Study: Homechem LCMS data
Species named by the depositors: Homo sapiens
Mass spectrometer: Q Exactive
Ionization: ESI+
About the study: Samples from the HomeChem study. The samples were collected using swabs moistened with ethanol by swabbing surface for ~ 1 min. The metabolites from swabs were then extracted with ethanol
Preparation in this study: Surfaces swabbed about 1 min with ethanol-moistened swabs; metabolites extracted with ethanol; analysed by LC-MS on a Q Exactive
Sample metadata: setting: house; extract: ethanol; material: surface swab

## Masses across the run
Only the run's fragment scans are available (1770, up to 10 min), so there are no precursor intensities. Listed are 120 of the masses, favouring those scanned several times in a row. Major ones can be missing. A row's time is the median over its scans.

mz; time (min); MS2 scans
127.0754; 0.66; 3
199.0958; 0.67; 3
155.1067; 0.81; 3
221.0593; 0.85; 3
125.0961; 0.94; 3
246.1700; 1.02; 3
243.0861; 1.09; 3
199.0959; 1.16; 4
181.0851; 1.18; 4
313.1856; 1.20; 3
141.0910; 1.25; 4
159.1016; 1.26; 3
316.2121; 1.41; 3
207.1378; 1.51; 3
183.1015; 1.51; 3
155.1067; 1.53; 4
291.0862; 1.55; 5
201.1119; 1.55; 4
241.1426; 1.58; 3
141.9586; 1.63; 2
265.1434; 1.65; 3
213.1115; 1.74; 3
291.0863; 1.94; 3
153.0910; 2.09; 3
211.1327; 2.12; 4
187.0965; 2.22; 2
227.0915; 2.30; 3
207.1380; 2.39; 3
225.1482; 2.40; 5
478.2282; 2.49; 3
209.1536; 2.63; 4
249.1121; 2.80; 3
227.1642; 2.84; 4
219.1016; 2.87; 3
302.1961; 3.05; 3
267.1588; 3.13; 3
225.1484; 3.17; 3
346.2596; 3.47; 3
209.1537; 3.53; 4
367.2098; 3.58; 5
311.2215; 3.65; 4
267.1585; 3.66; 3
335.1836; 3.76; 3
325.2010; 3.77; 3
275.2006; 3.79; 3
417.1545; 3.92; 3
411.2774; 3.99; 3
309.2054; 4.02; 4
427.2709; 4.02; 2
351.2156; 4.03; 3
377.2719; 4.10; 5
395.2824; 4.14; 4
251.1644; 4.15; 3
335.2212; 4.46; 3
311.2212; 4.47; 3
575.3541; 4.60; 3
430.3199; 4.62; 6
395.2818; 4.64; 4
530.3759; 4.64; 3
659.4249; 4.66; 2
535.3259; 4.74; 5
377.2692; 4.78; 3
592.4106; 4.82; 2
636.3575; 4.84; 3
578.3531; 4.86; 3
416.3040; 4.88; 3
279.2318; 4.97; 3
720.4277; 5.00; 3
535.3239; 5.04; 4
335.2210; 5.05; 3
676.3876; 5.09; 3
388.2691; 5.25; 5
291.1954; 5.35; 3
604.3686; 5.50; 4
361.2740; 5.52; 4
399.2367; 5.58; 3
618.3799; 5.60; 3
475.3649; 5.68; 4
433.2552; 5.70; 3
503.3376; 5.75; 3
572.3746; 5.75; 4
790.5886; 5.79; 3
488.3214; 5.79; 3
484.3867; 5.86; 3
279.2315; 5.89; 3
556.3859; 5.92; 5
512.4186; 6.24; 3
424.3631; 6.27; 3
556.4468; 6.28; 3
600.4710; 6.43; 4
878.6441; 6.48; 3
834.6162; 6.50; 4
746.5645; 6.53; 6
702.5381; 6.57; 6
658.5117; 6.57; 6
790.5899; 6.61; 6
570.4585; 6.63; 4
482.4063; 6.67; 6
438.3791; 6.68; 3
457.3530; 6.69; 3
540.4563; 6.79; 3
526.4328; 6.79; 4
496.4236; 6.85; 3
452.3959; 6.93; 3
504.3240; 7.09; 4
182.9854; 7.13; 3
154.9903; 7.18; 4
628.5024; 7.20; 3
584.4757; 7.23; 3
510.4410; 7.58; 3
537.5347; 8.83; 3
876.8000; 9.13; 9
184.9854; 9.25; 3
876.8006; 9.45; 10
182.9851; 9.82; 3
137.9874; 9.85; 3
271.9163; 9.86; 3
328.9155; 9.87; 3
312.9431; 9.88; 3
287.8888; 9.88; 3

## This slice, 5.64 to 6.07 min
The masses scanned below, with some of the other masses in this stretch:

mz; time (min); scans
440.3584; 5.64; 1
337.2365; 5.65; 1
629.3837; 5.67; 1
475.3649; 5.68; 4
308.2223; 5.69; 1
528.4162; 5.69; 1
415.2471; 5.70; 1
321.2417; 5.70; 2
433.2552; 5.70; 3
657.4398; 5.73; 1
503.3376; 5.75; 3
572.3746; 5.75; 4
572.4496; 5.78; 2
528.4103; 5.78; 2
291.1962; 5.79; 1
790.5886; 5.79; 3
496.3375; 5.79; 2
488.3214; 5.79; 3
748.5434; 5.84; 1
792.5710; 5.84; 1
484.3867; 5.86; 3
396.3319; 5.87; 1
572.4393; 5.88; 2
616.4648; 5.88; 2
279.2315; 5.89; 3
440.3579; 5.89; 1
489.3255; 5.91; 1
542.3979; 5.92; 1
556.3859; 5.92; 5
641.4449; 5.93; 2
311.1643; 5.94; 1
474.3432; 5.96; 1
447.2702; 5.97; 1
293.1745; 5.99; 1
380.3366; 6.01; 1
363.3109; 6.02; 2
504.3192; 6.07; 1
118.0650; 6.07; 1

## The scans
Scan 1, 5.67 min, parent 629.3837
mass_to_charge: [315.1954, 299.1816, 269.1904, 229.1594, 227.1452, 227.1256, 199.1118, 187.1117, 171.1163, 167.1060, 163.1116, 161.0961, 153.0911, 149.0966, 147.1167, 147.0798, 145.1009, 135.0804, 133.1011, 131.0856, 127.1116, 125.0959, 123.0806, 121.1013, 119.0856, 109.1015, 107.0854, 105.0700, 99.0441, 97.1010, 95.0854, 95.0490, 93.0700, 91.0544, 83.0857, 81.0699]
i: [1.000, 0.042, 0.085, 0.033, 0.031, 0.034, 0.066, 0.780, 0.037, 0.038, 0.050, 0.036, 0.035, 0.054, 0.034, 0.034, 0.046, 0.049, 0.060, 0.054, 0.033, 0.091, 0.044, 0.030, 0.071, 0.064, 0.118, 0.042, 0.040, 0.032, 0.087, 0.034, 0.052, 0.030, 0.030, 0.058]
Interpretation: Best ion formula, uncertain: C40H53O6+.

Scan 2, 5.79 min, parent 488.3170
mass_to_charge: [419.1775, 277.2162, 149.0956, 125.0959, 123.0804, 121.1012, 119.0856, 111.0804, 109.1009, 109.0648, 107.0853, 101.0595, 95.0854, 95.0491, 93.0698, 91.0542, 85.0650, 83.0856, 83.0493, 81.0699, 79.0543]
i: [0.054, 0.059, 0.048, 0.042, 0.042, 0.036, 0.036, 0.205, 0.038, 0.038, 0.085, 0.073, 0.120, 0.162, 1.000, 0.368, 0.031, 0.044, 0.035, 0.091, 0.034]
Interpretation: By mass alone: 111.0804 C7H11O+, 95.0854 C7H11+, 95.0491 C6H7O+, 93.0698 C7H9+, 91.0542 C7H7+. Tentative formulas, best first: C32H42NO3+ 0.36.

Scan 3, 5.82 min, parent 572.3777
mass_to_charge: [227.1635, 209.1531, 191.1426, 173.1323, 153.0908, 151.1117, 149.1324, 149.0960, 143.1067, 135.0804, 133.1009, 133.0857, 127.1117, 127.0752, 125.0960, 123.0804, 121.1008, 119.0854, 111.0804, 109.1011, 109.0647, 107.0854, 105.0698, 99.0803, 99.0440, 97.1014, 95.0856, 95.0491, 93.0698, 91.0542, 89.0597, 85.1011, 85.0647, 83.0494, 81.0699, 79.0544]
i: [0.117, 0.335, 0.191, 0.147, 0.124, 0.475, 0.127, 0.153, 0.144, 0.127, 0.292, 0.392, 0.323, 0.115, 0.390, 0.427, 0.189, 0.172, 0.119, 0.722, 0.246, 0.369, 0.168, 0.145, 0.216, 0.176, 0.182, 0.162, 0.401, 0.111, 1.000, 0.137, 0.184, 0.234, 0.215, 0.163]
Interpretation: Best ion formula, uncertain: C30H54NO9+. A better scan would help confirm this.

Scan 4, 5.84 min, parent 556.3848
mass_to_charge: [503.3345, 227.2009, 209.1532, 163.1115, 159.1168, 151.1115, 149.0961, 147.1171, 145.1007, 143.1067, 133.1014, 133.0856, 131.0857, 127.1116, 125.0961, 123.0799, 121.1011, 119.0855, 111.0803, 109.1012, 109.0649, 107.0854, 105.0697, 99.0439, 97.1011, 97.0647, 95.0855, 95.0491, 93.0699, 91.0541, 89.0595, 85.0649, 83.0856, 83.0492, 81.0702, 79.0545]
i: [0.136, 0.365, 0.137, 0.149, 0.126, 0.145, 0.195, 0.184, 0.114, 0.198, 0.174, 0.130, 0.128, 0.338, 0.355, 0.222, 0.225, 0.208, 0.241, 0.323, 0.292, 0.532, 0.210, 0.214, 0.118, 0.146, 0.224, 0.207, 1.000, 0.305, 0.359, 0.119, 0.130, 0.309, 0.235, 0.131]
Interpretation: Likely formula C30H50O8 ([M+NH4]+, ion C30H54NO8+). Another ion of the same compound would help confirm this.

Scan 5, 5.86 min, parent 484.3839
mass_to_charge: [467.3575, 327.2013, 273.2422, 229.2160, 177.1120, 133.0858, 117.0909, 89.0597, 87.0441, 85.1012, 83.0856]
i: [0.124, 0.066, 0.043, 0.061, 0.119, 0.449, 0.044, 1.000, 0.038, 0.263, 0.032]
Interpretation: Precursor loses NH3 to 467.3575. Tentatively CCCCCCCCCCOCCOCCOCCOCCOCCOCCOCCO or a related isomer (C24H50O8, [M+NH4]+).

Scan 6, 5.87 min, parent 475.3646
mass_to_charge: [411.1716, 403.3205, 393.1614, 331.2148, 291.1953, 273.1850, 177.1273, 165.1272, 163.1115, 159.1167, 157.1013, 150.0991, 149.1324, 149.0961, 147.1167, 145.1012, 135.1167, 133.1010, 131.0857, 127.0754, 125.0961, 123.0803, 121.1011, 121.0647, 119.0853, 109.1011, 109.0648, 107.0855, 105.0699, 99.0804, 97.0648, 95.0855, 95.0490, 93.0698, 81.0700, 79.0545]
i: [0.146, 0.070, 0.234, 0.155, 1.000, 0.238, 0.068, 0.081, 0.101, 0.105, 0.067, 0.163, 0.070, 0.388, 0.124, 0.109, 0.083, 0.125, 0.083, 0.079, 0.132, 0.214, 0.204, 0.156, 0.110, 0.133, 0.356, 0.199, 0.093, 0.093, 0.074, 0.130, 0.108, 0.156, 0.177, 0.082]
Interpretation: By mass alone: 149.0961 C10H13O+, 123.0803 C8H11O+, 121.1011 C9H13+, 109.0648 C7H9O+, 107.0855 C8H11+. Tentative formulas, best first: C27H47N4O3+ 0.25.

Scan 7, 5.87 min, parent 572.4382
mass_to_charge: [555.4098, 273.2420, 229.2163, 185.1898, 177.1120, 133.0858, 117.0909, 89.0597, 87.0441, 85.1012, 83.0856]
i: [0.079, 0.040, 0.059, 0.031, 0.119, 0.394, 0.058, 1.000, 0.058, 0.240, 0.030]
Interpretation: Tentatively CCCCCCCCCCOCCOCCOCCOCCOCCOCCOCCOCCOCCO or a related isomer (C28H58O10, [M+NH4]+).

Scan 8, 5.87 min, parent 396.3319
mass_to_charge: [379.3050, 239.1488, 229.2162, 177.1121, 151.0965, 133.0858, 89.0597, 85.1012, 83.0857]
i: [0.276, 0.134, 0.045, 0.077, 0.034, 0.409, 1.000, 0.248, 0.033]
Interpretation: Precursor loses NH3 to 379.3050. Tentatively 2-[2-[2-[2-(2-decoxyethoxy)ethoxy]ethoxy]ethoxy]ethanol, CCCCCCCCCCOCCOCCOCCOCCOCCO or a related isomer (C20H42O6, [M+NH4]+).

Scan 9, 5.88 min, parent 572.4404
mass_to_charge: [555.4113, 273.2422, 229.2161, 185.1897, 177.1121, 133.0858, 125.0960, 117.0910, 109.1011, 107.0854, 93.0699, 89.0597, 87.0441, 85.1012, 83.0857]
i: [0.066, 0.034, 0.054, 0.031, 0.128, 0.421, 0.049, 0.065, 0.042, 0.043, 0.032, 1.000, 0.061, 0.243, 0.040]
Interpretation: By mass alone: 133.0858 C6H13O3+, 117.0910 C6H13O2+, 89.0597 C4H9O2+, 87.0441 C4H7O2+, 85.1012 C6H13+.

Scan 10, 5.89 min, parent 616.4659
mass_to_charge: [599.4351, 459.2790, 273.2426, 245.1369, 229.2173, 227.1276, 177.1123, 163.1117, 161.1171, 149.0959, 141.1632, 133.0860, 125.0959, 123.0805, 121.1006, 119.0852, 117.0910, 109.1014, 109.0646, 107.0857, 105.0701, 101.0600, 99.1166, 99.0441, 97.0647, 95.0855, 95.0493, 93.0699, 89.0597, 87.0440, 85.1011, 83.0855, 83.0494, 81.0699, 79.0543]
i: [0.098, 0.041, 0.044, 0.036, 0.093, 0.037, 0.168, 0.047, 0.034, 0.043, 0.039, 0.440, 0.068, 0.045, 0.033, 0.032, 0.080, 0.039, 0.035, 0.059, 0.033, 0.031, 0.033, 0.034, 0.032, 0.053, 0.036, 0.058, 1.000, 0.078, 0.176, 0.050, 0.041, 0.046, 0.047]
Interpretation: Tentatively CCCCCCCCCCOCCOCCOCCOCCOCCOCCOCCOCCOCCOCCO or a related isomer (C30H62O11, [M+NH4]+).

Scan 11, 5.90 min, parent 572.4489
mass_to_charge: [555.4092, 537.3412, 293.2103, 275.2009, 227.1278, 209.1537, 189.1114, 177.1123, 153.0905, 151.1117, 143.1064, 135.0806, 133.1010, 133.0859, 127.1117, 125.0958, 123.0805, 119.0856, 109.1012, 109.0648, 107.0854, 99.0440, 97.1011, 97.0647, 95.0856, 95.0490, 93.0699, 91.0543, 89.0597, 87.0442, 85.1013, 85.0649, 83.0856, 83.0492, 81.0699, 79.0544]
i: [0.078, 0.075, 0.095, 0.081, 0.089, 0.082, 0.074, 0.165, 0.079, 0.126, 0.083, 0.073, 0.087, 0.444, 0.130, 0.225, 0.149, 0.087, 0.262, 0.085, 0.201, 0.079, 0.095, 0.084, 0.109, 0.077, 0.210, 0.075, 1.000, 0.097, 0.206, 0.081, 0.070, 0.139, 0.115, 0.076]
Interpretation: By mass alone: 133.0859 C6H13O3+, 125.0958 C8H13O+, 109.1012 C8H13+, 93.0699 C7H9+, 89.0597 C4H9O2+.

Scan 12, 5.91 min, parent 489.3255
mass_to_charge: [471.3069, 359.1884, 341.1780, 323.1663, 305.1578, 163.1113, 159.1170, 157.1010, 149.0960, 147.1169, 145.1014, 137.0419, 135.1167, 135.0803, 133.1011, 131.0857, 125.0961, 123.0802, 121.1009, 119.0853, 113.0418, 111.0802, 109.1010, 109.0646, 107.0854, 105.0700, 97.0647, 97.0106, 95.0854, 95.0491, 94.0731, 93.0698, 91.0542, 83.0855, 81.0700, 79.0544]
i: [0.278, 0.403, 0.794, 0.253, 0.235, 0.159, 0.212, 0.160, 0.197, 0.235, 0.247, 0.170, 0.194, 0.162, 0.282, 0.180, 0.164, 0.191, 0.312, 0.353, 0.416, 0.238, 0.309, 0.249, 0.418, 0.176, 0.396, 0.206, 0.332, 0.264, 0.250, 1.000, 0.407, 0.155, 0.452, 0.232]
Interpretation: By mass alone: 107.0854 C8H11+, 97.0647 C6H9O+, 93.0698 C7H9+, 91.0542 C7H7+, 81.0700 C6H9+.

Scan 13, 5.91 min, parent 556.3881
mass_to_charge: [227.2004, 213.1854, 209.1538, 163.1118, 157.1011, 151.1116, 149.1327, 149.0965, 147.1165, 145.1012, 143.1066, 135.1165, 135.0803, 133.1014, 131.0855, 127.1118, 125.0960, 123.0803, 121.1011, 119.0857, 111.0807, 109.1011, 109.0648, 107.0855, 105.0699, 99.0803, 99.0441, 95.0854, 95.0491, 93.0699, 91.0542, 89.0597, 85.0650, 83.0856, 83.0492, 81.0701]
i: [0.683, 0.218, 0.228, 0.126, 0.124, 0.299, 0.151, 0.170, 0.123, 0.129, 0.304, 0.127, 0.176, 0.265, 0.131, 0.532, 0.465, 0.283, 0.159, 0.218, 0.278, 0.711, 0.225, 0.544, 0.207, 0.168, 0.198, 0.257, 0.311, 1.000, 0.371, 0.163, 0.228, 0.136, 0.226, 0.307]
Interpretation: By mass alone: 127.1118 C8H15O+, 125.0960 C8H13O+, 109.1011 C8H13+, 107.0855 C8H11+, 93.0699 C7H9+.

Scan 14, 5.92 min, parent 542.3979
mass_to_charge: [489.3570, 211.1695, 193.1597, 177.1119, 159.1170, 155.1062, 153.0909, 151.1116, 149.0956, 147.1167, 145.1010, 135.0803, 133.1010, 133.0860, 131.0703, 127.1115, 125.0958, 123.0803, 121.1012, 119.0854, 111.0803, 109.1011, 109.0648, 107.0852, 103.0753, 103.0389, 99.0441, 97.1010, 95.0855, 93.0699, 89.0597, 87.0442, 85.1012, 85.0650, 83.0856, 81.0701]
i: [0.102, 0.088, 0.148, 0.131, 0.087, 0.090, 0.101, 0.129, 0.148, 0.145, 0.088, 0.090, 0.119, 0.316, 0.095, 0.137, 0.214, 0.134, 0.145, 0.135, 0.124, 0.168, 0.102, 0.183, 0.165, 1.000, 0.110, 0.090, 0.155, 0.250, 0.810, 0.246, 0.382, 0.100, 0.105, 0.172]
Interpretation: By mass alone: 133.0860 C6H13O3+, 103.0389 C4H7O3+, 93.0699 C7H9+, 89.0597 C4H9O2+, 85.1012 C6H13+.

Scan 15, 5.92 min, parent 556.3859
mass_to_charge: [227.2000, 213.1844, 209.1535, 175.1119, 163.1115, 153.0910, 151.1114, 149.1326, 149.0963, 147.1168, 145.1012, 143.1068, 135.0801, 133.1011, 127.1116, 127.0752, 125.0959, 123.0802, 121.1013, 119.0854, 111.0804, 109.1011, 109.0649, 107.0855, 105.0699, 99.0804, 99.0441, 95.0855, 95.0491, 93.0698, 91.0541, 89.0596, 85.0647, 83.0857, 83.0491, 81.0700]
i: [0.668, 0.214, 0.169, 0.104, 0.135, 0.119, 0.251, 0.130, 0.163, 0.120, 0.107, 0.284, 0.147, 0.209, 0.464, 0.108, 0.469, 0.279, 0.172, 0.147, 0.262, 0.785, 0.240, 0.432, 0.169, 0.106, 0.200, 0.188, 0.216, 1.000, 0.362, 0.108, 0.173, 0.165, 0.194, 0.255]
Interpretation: Likely formula C30H50O8 ([M+NH4]+, ion C30H54NO8+). Another ion of the same compound would help confirm this.

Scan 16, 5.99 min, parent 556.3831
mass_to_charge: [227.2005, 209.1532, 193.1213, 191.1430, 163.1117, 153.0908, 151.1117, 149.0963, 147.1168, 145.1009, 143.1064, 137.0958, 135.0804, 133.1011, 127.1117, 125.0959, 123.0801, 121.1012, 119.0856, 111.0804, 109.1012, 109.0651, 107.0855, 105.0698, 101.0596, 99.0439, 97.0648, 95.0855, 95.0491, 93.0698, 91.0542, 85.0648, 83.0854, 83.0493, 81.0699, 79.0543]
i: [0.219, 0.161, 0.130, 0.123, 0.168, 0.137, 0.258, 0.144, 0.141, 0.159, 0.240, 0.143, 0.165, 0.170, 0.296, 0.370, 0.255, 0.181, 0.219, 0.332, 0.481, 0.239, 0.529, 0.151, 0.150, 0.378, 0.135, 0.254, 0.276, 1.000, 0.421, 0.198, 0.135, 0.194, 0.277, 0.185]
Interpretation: Best ion formula, uncertain: C30H54NO8+. Another ion of the same compound would help confirm this.

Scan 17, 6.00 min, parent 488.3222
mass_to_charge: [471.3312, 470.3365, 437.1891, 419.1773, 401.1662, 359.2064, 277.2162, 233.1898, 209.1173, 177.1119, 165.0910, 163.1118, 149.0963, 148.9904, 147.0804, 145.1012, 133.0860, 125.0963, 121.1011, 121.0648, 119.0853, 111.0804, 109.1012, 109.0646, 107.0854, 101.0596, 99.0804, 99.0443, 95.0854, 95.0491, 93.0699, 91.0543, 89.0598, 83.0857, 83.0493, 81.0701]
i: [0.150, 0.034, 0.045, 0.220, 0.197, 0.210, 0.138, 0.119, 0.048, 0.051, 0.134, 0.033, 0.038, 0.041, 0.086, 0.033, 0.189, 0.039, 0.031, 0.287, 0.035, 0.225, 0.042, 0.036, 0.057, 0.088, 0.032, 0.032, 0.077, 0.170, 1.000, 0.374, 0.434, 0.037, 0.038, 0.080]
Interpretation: Best ion formula, uncertain: C25H46NO8+. Another ion of the same compound would help confirm this.

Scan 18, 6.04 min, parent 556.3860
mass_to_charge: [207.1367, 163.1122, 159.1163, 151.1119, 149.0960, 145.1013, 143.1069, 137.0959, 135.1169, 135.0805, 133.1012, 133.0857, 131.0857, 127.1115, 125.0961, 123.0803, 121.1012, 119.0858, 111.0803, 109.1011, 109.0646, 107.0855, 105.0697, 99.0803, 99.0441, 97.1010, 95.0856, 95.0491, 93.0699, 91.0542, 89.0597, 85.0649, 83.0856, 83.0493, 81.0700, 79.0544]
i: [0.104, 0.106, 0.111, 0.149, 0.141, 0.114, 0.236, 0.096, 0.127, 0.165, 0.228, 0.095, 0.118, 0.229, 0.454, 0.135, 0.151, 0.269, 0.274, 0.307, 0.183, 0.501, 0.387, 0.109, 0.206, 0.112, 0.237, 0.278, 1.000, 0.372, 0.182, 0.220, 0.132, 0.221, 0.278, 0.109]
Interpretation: Best ion formula, uncertain: C30H54NO8+. Another ion of the same compound would help confirm this.

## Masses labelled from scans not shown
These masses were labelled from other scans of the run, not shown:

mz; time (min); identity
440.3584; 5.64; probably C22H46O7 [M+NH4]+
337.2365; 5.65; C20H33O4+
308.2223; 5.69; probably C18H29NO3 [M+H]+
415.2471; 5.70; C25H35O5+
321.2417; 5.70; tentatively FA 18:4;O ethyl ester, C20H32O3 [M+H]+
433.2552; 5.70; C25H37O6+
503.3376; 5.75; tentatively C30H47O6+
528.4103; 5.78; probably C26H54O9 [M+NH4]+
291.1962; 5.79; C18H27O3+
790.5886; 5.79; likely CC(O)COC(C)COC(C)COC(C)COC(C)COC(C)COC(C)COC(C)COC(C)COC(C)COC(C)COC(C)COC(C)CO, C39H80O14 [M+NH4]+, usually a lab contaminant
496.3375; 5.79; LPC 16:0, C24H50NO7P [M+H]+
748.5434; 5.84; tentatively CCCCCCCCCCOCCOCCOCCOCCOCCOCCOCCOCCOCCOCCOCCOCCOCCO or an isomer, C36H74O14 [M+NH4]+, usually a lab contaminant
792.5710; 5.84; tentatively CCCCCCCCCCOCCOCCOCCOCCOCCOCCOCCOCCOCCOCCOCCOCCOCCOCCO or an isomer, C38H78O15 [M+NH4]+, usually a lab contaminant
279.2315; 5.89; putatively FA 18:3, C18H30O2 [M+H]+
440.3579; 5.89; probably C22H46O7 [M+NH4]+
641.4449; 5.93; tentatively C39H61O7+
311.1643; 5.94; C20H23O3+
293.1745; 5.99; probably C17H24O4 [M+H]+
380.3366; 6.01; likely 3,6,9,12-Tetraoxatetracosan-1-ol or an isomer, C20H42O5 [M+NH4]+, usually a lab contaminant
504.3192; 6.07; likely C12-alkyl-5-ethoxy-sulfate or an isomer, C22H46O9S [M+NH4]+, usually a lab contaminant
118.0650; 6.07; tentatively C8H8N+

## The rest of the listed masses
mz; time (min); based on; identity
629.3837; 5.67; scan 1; tentatively C40H53O6+
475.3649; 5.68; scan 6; no label
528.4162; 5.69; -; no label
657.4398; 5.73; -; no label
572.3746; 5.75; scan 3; tentatively C30H54NO9+
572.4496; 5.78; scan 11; no label
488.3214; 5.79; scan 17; tentatively C25H46NO8+
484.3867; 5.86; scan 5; tentatively CCCCCCCCCCOCCOCCOCCOCCOCCOCCOCCO or an isomer, C24H50O8 [M+NH4]+, usually a lab contaminant
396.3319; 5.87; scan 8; tentatively 2-[2-[2-[2-(2-decoxyethoxy)ethoxy]ethoxy]ethoxy]ethanol or an isomer, C20H42O6 [M+NH4]+, usually a lab contaminant
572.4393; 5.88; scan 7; tentatively CCCCCCCCCCOCCOCCOCCOCCOCCOCCOCCOCCOCCO or an isomer, C28H58O10 [M+NH4]+, usually a lab contaminant
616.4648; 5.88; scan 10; tentatively CCCCCCCCCCOCCOCCOCCOCCOCCOCCOCCOCCOCCOCCO or an isomer, C30H62O11 [M+NH4]+, usually a lab contaminant
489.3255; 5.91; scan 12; no label
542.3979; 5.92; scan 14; no label
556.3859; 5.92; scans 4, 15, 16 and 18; probably C30H50O8 [M+NH4]+
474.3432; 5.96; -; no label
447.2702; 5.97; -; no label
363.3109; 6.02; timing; probably [M+H]+ of the molecule that gives 380.3366 (likely 3,6,9,12-Tetraoxatetracosan-1-ol or an isomer), usually a lab contaminant

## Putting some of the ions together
- At 6.01 min, 2 masses probably come from one molecule, likely 3,6,9,12-Tetraoxatetracosan-1-ol or an isomer (C20H42O5), usually a lab contaminant: 380.3366 [M+NH4]+ and 363.3109 [M+H]+.